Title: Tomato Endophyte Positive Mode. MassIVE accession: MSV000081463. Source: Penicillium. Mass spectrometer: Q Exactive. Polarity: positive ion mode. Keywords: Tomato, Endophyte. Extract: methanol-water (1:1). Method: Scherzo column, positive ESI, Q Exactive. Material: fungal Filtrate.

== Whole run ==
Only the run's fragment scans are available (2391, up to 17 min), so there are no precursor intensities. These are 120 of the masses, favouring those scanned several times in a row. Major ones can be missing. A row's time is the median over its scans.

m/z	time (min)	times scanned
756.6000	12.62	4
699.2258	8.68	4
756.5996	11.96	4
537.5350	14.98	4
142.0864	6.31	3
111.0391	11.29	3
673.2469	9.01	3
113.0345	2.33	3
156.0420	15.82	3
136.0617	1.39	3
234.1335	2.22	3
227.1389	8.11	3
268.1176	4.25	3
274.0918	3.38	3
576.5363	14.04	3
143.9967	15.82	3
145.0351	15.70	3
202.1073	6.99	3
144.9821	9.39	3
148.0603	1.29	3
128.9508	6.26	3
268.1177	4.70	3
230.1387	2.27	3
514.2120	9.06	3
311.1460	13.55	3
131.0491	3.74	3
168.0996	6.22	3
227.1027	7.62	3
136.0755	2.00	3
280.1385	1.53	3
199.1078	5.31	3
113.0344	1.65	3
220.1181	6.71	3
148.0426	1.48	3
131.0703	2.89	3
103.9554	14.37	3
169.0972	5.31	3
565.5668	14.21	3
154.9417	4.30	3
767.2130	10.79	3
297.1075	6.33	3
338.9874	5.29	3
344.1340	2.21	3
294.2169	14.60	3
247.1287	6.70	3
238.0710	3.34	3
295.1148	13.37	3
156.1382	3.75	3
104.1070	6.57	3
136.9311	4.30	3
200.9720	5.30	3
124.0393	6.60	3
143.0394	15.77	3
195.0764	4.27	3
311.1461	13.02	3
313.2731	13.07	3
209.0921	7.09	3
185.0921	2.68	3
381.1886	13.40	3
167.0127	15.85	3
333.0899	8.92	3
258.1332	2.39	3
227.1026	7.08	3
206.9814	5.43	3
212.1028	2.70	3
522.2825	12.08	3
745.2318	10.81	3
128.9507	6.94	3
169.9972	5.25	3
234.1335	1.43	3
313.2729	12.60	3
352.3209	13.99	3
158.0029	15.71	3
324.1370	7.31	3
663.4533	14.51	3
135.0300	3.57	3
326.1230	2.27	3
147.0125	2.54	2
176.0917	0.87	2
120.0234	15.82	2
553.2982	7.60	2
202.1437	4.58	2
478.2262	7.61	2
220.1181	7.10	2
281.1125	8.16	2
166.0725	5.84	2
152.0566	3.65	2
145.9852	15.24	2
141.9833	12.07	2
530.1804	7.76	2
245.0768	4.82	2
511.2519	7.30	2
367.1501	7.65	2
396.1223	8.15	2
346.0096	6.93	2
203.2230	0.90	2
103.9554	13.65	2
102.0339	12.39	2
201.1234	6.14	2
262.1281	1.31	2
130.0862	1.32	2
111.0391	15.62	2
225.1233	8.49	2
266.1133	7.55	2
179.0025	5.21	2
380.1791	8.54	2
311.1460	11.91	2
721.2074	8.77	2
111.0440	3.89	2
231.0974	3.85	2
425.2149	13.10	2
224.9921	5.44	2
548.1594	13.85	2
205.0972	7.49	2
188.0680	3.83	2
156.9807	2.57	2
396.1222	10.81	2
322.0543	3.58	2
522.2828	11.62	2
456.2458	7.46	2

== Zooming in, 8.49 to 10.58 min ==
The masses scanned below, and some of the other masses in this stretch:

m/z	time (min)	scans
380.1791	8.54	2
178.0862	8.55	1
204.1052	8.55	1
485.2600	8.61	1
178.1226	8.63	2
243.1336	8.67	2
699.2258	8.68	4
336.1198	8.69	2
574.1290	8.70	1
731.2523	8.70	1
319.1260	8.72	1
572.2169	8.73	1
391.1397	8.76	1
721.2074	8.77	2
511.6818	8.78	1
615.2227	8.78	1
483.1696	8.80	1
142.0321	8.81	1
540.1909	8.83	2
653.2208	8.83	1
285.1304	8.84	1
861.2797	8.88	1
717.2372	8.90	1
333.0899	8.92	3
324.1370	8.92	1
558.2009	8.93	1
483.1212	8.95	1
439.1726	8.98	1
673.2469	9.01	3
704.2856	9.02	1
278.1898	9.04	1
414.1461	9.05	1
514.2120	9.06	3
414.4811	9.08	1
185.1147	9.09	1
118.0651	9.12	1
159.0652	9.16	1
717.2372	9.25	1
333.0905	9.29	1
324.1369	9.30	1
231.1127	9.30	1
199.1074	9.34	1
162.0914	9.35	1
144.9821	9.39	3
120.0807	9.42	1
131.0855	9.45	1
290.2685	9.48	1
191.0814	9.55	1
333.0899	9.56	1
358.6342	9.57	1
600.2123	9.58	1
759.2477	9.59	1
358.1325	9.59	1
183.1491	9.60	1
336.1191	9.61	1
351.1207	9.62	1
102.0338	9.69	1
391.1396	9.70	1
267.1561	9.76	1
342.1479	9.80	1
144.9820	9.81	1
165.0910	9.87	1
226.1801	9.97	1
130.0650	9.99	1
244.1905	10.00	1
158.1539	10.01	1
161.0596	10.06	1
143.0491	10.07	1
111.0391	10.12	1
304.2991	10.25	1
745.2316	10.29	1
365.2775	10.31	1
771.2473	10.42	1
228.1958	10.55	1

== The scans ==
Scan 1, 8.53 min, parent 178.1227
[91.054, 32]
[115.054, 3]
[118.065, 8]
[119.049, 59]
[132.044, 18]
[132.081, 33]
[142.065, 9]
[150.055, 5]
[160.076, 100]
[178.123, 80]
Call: Ion formula C11H16NO+; adduct and structure open. A better scan would help confirm this.
Assigned peaks: 91.054: C7H7+ loss of C4H9NO; 118.065: C8H8N+ loss of C3H8O; 119.049: C8H7O+ loss of C3H9N; 132.081: C9H10N+ loss of C2H6O; 178.123: C11H16NO+ (precursor)

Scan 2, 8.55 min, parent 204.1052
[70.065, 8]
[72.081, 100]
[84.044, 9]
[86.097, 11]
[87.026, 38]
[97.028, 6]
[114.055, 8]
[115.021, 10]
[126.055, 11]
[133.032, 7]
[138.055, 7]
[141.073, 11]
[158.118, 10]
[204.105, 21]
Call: [M+H]+ of C9H17NO2S; best candidate, uncertain: CC(C)C1NC(C(=O)O)C(C)(C)S1.
Assigned peaks: 70.065: C4H8N+; 72.081: C4H10N+; 84.044: C4H6NO+; 86.097: C5H12N+; 87.026: C4H7S+; 97.028: C5H5O2+; 114.055: C5H8NO2+ loss of C4H10S; 115.021: C5H7OS+ loss of C4H11NO; 126.055: C6H8NO2+; 133.032: C5H9O2S+ loss of C4H9N; 141.073: C8H13S+ loss of CH5NO2; 158.118: C8H16NO2+ loss of CH2S; 204.105: C9H18NO2S+ (precursor)
Ranked candidates for C9H17NO2S [M+H]+: CC(C)C1NC(C(=O)O)C(C)(C)S1, p=0.67; 5,5-dimethyl-2-propyl-1,3-thiazolidine-4-carboxylic acid, CCCC1NC(C(=O)O)C(C)(C)S1, p=0.09; none of these, p=0.24

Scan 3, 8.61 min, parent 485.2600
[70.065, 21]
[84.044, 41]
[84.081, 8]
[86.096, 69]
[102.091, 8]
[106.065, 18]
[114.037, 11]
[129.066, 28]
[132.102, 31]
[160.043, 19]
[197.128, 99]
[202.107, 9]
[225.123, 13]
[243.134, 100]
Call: Tentative composition C22H37N4O8+.
Assigned peaks: 70.065: C4H8N+; 84.044: C4H6NO+; 84.081: C5H10N+; 86.096: C5H12N+; 102.091: C5H12NO+; 106.065: C7H8N+; 129.066: C5H9N2O2+; 132.102: C6H14NO2+; 197.128: C10H17N2O2+; 202.107: C9H16NO4+; 225.123: C11H17N2O3+; 243.134: C11H19N2O4+

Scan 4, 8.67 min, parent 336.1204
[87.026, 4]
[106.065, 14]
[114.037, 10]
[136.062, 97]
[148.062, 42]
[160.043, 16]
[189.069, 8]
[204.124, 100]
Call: Ion formula C18H19NNaO4+; adduct and structure open. Another ion of the same compound would help confirm this.

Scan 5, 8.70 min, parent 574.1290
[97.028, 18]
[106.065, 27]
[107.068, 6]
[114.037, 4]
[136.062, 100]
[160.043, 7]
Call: Ion C19H25N7O12P+, likely [M+H]+ of C19H24N7O12P; structure open.
Assigned peaks: 97.028: C5H5O2+; 106.065: C7H8N+; 136.062: C5H6N5+
Ranked candidates for C19H24N7O12P [M+H]+: Nc1ncnc2c1ncn2C1OC(CO)C(OP(=O)(O)OCC2OC(n3ccc(=O)[nH]c3=O)C(O)C2O)C1O, p=0.20; Uridylyladenosine, Nc1ncnc2c1ncn2C1OC(COP(=O)(O)OC2C(CO)OC(n3ccc(=O)[nH]c3=O)C2O)C(O)C1O, p=0.13; Nc1ncnc2c1ncn2C1OC(COP(=O)(O)OC2C(O)C(CO)OC2n2ccc(O)nc2=O)C(O)C1O, p=0.05; none of these, p=0.62

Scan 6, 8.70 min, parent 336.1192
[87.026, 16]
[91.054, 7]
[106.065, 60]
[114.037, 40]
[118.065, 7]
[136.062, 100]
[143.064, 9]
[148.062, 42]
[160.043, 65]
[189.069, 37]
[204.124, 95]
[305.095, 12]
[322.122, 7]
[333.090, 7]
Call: By mass alone: 148.062 C6H6N5+, 136.062 C5H6N5+, 118.065 C8H8N+, 106.065 C7H8N+, 91.054 C7H7+.

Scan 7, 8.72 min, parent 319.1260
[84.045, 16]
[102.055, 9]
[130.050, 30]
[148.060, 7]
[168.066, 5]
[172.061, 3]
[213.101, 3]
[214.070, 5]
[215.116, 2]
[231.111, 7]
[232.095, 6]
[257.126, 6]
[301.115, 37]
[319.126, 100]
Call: Tentative composition C14H20N2NaO5+. A better scan would help confirm this.
Assigned peaks: 84.045: C4H6NO+; 102.055: C4H8NO2+; 130.050: C5H8NO3+; 148.060: C5H10NO4+; 168.066: C8H10NO3+; 172.061: C7H10NO4+; 214.070: C9H12NO5+; 215.116: C11H16N2NaO+; 231.111: C11H16N2NaO2+ loss of C3H4O3; 232.095: C11H15NNaO3+ loss of C3H5NO2; 257.126: C13H18N2NaO2+ loss of CH2O3; 301.115: C14H18N2NaO4+ loss of H2O; 319.126: C14H20N2NaO5+ (precursor)

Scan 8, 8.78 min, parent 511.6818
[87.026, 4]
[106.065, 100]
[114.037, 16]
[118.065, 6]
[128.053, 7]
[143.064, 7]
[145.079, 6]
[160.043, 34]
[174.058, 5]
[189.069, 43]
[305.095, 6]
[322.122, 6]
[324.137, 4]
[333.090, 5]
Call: By mass alone: 118.065 C8H8N+, 106.065 C7H8N+.

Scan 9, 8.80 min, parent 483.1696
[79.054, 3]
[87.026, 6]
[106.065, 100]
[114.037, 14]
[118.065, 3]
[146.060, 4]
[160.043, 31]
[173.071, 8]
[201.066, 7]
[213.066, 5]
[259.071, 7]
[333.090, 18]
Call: Tentatively CC1(C)SC2C(NC(=O)C(NC(=O)C(N)c3ccccc3)c3ccccc3)C(=O)N2C1C(=O)O or a related isomer (C24H26N4O5S, [M+H]+). Likely class: Peptidomimetics.
Assigned peaks: 87.026: C4H7S+; 106.065: C7H8N+; 114.037: C5H8NS+; 146.060: C9H8NO+; 160.043: C6H10NO2S+; 173.071: C10H9N2O+; 259.071: C13H11N2O4+; 333.090: C16H17N2O4S+
Ranked candidates for C24H26N4O5S [M+H]+: CC1(C)SC2C(NC(=O)C(NC(=O)C(N)c3ccccc3)c3ccccc3)C(=O)N2C1C(=O)O, p=0.33; CC1(C)SC2C(NC(=O)C(N)c3ccccc3)C(=O)N2C1C(=O)NC(C(=O)O)c1ccccc1, p=0.08; none of these, p=0.59

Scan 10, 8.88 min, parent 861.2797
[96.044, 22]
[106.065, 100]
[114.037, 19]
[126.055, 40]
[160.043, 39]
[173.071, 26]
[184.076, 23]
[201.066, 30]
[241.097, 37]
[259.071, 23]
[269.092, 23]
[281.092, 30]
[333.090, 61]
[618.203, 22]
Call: By mass alone: 126.055 C6H8NO2+, 106.065 C7H8N+, 96.044 C5H6NO+.

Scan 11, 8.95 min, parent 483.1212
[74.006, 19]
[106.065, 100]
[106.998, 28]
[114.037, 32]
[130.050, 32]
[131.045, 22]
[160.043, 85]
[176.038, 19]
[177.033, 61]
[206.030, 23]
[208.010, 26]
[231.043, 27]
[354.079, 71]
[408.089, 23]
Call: Candidate ion formulas, none certain: C16H27N4O9S2+ 0.59. The first would be C16H26N4O9S2 as [M+H]+. Assuming C16H27N4O9S2+: assigned product ions: 408.089 C14H22N3O7S2+, 354.079 C11H20N3O6S2+, 208.010 C6H10NO3S2+, 176.038 C6H10NO3S+, 160.043 C6H10NO2S+, 131.045 C4H7N2O3+, 130.050 C5H8NO3+, 114.037 C5H8NS+, 106.065 C7H8N+, 74.006 C2H4NS+. Neutral losses: C2H5NO2 to 408.089, C5H7NO3 to 354.079.

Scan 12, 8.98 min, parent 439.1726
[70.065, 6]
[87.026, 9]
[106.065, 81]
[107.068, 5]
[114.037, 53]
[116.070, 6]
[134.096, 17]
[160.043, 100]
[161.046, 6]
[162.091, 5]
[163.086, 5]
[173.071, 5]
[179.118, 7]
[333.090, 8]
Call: Candidate ion formulas, none certain: C21H31N2O4S2+ 0.10. By mass alone: 134.096 C9H12N+, 116.070 C5H10NO2+, 106.065 C7H8N+, 70.065 C4H8N+.

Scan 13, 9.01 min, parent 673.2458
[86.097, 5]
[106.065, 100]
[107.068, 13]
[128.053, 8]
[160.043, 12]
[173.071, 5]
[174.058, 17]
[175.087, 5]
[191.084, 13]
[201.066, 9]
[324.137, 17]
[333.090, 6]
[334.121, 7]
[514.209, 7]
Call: Tentatively CC1(C)SC(CNC(=O)C(NC(=O)C(NC(=O)C(N)c2ccccc2)C2NC(C(=O)O)C(C)(C)S2)c2ccccc2)NC1C(=O)O or a related isomer (C31H40N6O7S2, [M+H]+).
Assigned peaks: 86.097: C5H12N+; 106.065: C7H8N+; 128.053: C6H10NS+; 160.043: C6H10NO2S+; 173.071: C10H9N2O+; 174.058: C7H12NO2S+; 175.087: C10H11N2O+; 324.137: C15H22N3O3S+
Ranked candidates for C31H40N6O7S2 [M+H]+: CC1(C)SC(CNC(=O)C(NC(=O)C(NC(=O)C(N)c2ccccc2)C2NC(C(=O)O)C(C)(C)S2)c2ccccc2)NC1C(=O)O, p=0.41; none of these, p=0.59

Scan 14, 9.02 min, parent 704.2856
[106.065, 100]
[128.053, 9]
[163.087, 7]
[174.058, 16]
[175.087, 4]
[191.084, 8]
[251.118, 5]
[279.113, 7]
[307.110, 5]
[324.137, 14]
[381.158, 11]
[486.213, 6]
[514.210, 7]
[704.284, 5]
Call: Ion C35H42N7O7S+, likely [M+H]+ of C35H41N7O7S; structure open.
Assigned peaks: 106.065: C7H8N+; 128.053: C6H10NS+; 163.087: C9H11N2O+; 174.058: C7H12NO2S+; 175.087: C10H11N2O+; 704.284: C35H42N7O7S+ (precursor)

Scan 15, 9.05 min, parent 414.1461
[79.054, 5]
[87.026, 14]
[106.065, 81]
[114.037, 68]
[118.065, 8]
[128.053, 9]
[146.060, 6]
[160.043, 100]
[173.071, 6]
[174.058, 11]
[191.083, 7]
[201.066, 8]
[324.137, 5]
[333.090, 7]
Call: By mass alone: 118.065 C8H8N+, 106.065 C7H8N+, 79.054 C6H7+.

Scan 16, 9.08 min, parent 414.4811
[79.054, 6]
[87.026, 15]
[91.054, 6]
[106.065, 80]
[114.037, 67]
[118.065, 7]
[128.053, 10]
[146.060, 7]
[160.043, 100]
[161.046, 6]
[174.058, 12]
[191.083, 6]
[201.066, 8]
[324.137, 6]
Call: By mass alone: 118.065 C8H8N+, 106.065 C7H8N+, 91.054 C7H7+, 79.054 C6H7+.

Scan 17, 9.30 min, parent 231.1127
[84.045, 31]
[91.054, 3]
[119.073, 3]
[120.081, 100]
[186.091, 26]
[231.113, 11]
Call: Ion formula C13H15N2O2+; adduct and structure open.
Assigned peaks: 84.045: C4H6NO+; 120.081: C8H10N+; 186.091: C12H12NO+ loss of CH3NO; 231.113: C13H15N2O2+ (precursor)

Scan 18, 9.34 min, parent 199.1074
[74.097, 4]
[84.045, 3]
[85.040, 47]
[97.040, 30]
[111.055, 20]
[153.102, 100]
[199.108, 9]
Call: Ion C9H15N2O3+, likely [M+H]+ of C9H14N2O3; structure open.
Assigned peaks: 85.040: C3H5N2O+; 97.040: C4H5N2O+; 111.055: C5H7N2O+ loss of C4H8O2; 153.102: C8H13N2O+ loss of CH2O2; 199.108: C9H15N2O3+ (precursor)
Ranked candidates for C9H14N2O3 [M+H]+: 2-[(2-isocyanoacetyl)amino]-4-methylpentanoic acid, [C-]#[N+]CC(=O)NC(CC(C)C)C(=O)O, p=0.25; 4-methyl-2-(2-oxo-1H-imidazol-3-yl)pentanoic acid, CC(C)CC(C(=O)O)n1cc[nH]c1=O, p=0.07; none of these, p=0.68

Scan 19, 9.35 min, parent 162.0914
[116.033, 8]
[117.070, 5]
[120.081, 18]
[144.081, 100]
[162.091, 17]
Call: Ion C10H12NO+, likely [M+H]+ of C10H11NO; structure open.
Assigned peaks: 117.070: C9H9+ loss of CH3NO; 120.081: C8H10N+ loss of C2H2O; 144.081: C10H10N+ loss of H2O; 162.091: C10H12NO+ (precursor)
Ranked candidates for C10H11NO [M+H]+: Indole-3-ethanol, OCCc1c[nH]c2ccccc12, p=0.31; 2-(2H-isoindol-5-yl)ethanol, OCCc1ccc2c[nH]cc2c1, p=0.03; none of these, p=0.66

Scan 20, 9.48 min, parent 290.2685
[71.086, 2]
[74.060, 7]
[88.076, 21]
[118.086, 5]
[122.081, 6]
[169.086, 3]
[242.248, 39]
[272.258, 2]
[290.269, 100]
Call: Ion formula C16H36NO3+; adduct and structure open.
Assigned peaks: 71.086: C5H11+; 74.060: C3H8NO+; 88.076: C4H10NO+; 118.086: C5H12NO2+; 122.081: C4H12NO3+; 242.248: C15H32NO+ loss of CH4O2; 272.258: C16H34NO2+ loss of H2O; 290.269: C16H36NO3+ (precursor)

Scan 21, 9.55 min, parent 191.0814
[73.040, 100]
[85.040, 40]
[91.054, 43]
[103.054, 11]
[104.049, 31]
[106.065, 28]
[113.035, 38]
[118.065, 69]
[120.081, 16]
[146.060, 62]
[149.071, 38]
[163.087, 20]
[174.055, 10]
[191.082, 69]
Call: Ion C10H11N2O2+, likely [M+H]+ of C10H10N2O2; structure open.
Assigned peaks: 73.040: C2H5N2O+; 85.040: C3H5N2O+; 91.054: C7H7+; 103.054: C8H7+ loss of C2H4N2O2; 104.049: C7H6N+ loss of C3H5NO2; 106.065: C7H8N+ loss of C3H3NO2; 113.035: C4H5N2O2+ loss of C6H6; 118.065: C8H8N+ loss of C2H3NO2; 120.081: C8H10N+ loss of C2HNO2; 146.060: C9H8NO+ loss of CH3NO; 149.071: C8H9N2O+ loss of C2H2O; 163.087: C9H11N2O+ loss of CO; 174.055: C10H8NO2+ loss of NH3; 191.082: C10H11N2O2+ (precursor)

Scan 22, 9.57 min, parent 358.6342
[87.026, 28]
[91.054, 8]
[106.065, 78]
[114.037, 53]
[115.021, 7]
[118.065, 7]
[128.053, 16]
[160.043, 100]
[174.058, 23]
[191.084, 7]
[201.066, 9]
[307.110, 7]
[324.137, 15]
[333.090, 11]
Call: By mass alone: 118.065 C8H8N+, 106.065 C7H8N+, 91.054 C7H7+.

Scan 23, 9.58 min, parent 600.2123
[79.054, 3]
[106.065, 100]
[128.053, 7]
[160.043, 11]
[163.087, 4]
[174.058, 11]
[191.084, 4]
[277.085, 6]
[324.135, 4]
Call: By mass alone: 106.065 C7H8N+.

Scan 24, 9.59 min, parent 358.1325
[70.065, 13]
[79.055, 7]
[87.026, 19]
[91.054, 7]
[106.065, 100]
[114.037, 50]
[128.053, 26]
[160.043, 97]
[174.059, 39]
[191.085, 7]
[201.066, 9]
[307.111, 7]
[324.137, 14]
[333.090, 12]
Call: By mass alone: 106.065 C7H8N+, 91.054 C7H7+, 79.055 C6H7+, 70.065 C4H8N+.

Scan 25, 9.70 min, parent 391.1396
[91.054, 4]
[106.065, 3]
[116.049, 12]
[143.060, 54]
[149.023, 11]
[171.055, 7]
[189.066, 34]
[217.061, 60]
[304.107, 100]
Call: Ion C21H19N4O4+, likely [M+H]+ of C21H18N4O4; structure open.
Assigned peaks: 91.054: C7H7+; 116.049: C8H6N+; 143.060: C9H7N2+; 149.023: C8H5O3+; 171.055: C10H7N2O+; 189.066: C10H9N2O2+; 217.061: C11H9N2O3+; 304.107: C18H14N3O2+ loss of C3H5NO2

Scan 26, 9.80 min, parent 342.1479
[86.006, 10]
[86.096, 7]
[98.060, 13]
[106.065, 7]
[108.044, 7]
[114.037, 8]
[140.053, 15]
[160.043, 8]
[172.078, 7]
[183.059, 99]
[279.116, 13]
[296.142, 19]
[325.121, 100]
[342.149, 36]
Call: Ion C15H24N3O4S+, likely [M+H]+ of C15H23N3O4S; structure open.
Assigned peaks: 86.006: C3H4NS+; 86.096: C5H12N+; 98.060: C5H8NO+; 106.065: C7H8N+; 108.044: C6H6NO+; 114.037: C5H8NS+; 140.053: C7H10NS+; 160.043: C6H10NO2S+; 172.078: C8H14NOS+; 183.059: C8H11N2OS+; 279.116: C14H19N2O2S+ loss of CH5NO2; 296.142: C14H22N3O2S+ loss of CH2O2; 325.121: C15H21N2O4S+ loss of NH3; 342.149: C15H24N3O4S+ (precursor)

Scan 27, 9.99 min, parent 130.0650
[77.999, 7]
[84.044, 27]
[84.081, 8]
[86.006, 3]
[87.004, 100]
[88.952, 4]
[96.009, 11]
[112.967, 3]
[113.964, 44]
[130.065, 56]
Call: Unknown.

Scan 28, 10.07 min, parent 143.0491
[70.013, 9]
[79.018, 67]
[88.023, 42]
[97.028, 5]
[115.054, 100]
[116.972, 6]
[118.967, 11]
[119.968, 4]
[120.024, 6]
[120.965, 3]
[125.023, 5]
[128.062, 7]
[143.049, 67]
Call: Ion formula C10H7O+; adduct and structure open.
Assigned peaks: 79.018: C5H3O+ loss of C5H4; 115.054: C9H7+ loss of CO; 143.049: C10H7O+ (precursor)

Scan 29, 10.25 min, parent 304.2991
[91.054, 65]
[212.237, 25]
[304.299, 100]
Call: Ion formula C21H38N+; adduct and structure open.
Assigned peaks: 91.054: C7H7+; 212.237: C14H30N+ loss of C7H8; 304.299: C21H38N+ (precursor)

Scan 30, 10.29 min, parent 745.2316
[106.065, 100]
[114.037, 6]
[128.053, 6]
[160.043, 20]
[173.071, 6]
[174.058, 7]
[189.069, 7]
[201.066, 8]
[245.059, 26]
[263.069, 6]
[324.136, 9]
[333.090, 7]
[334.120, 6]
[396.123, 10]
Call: Ion C33H41N6O10S2+, likely [M+H]+ of C33H40N6O10S2; structure open.
Assigned peaks: 106.065: C7H8N+; 114.037: C5H8NS+; 128.053: C6H10NS+; 160.043: C6H10NO2S+; 173.071: C10H9N2O+; 174.058: C7H12NO2S+
Ranked candidates for C33H40N6O10S2 [M+H]+: CC1(C)SC(C(NC(=O)C(NC(=O)C(NC(=O)C(NC=O)c2ccccc2)C2NC(C(=O)O)C(C)(C)S2)c2ccccc2)C(=O)O)NC1C(=O)O (in silico), p=0.11; CC1(C)SC(CN(C(=O)O)C(=O)C(NC(=O)C(NC(=O)C(NC=O)c2ccccc2)C2NC(C(=O)O)C(C)(C)S2)c2ccccc2)NC1C(=O)O (in silico), p=0.05; none of these, p=0.84

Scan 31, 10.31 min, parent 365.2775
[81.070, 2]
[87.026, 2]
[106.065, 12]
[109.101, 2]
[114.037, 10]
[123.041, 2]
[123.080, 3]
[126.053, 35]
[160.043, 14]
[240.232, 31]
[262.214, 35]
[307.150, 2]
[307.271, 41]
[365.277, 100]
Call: [M+Na]+ of C19H38N2O3; probably Lauramidopropyl betaine, CCCCCCCCCCCC(=O)NCCC[N+](C)(C)CC(=O)[O-] or a near isomer.
Assigned peaks: 81.070: C6H9+; 106.065: C7H8N+; 109.101: C8H13+; 123.041: C5H8NaO2+; 123.080: C8H11O+; 126.053: C4H9NNaO2+; 240.232: C15H30NO+; 262.214: C15H29NNaO+; 307.271: C17H36N2NaO+ loss of C2H2O2; 365.277: C19H38N2NaO3+ (precursor)

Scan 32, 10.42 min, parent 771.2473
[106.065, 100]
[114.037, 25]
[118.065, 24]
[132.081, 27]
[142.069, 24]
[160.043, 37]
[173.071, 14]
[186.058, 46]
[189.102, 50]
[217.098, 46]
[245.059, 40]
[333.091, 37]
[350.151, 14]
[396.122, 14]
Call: By mass alone: 132.081 C9H10N+, 118.065 C8H8N+, 106.065 C7H8N+.

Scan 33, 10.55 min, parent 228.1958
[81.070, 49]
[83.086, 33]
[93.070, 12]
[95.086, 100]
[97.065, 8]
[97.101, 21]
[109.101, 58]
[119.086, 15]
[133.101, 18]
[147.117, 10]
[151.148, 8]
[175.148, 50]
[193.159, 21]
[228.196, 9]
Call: Ion formula C13H26NO2+; adduct and structure open.
Assigned peaks: 81.070: C6H9+; 83.086: C6H11+; 93.070: C7H9+; 95.086: C7H11+; 97.065: C6H9O+; 97.101: C7H13+; 109.101: C8H13+; 119.086: C9H11+; 133.101: C10H13+; 147.117: C11H15+; 151.148: C11H19+ loss of C2H7NO2; 175.148: C13H19+ loss of 2 H2O + NH3; 193.159: C13H21O+ loss of H2O + NH3; 228.196: C13H26NO2+ (precursor)

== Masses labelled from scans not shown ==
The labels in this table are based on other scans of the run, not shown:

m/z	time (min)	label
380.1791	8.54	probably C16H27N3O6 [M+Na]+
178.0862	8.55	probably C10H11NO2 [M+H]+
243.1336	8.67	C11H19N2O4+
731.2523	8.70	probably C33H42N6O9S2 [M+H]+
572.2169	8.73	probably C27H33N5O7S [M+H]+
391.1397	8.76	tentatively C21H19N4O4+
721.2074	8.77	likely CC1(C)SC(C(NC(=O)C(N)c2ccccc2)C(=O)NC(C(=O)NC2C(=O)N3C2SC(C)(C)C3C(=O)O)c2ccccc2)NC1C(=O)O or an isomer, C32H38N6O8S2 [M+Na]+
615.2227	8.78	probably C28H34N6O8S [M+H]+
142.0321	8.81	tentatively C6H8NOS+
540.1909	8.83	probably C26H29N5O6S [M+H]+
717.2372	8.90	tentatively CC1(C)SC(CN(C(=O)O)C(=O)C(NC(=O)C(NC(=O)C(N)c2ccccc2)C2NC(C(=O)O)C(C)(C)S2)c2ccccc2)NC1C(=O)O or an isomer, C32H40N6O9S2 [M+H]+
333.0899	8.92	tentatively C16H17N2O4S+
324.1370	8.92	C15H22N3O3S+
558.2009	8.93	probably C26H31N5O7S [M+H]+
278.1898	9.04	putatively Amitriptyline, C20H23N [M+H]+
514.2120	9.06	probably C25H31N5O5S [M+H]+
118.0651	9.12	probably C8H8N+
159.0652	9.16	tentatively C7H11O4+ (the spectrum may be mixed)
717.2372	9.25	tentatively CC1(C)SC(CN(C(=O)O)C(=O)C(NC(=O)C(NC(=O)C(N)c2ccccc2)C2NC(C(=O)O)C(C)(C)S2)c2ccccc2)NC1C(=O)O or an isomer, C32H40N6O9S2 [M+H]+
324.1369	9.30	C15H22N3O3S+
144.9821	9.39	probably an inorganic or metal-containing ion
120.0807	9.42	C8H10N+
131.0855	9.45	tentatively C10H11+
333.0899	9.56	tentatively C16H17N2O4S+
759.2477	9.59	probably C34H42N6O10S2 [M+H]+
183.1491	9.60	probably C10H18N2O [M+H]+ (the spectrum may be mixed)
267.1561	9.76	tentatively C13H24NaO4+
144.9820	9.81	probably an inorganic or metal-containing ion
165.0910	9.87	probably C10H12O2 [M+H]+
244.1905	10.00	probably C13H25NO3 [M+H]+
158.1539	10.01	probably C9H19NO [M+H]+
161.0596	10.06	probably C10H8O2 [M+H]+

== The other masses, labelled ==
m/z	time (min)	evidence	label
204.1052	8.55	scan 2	tentatively CC(C)C1NC(C(=O)O)C(C)(C)S1, C9H17NO2S [M+H]+
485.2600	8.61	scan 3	tentatively C22H37N4O8+
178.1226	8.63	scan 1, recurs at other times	probably C11H16NO+ (perhaps background, or a peak's tail)
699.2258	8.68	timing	probably [M+H]+ of the molecule that gives 721.2074 (C32H38N6O8S2)
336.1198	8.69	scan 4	probably C18H19NNaO4+
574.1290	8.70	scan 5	probably C19H24N7O12P [M+H]+
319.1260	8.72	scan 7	tentatively C14H20N2NaO5+
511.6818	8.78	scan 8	unassigned
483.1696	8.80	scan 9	tentatively CC1(C)SC2C(NC(=O)C(NC(=O)C(N)c3ccccc3)c3ccccc3)C(=O)N2C1C(=O)O or an isomer, C24H26N4O5S [M+H]+
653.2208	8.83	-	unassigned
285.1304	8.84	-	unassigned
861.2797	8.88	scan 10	unassigned
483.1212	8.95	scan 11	unassigned
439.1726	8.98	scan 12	unassigned
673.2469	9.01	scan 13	tentatively CC1(C)SC(CNC(=O)C(NC(=O)C(NC(=O)C(N)c2ccccc2)C2NC(C(=O)O)C(C)(C)S2)c2ccccc2)NC1C(=O)O or an isomer, C31H40N6O7S2 [M+H]+
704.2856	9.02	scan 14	probably C35H41N7O7S [M+H]+
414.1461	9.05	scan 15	unassigned
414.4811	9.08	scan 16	unassigned
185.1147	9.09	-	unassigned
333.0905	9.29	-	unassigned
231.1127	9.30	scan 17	C13H15N2O2+
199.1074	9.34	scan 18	probably C9H14N2O3 [M+H]+
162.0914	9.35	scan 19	probably C10H11NO [M+H]+
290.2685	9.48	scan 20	C16H36NO3+
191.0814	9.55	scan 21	probably C10H10N2O2 [M+H]+
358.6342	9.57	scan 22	unassigned
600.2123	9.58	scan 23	unassigned
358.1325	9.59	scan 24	unassigned
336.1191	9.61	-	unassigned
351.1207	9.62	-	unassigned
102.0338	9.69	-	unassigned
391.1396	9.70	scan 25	probably C21H18N4O4 [M+H]+
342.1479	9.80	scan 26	probably C15H23N3O4S [M+H]+
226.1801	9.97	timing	probably [M+H-H2O]+ of the molecule that gives 244.1905 (C13H25NO3)
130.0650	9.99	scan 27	unassigned
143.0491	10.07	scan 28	C10H7O+
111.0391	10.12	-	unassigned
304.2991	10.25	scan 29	C21H38N+
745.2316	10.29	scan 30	probably C33H40N6O10S2 [M+H]+
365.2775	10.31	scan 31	likely Lauramidopropyl betaine or an isomer, C19H38N2O3 [M+Na]+, usually a lab contaminant
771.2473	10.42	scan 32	unassigned
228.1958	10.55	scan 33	C13H26NO2+

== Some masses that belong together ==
- At 8.77 min, 2 masses probably come from one molecule, likely CC1(C)SC(C(NC(=O)C(N)c2ccccc2)C(=O)NC(C(=O)NC2C(=O)N3C2SC(C)(C)C3C(=O)O)c2ccccc2)NC1C(=O)O or an isomer (C32H38N6O8S2): 721.2074 [M+Na]+ and 699.2258 [M+H]+.
- At 10.00 min, 2 masses probably come from one molecule, C13H25NO3: 244.1905 [M+H]+ and 226.1801 [M+H-H2O]+.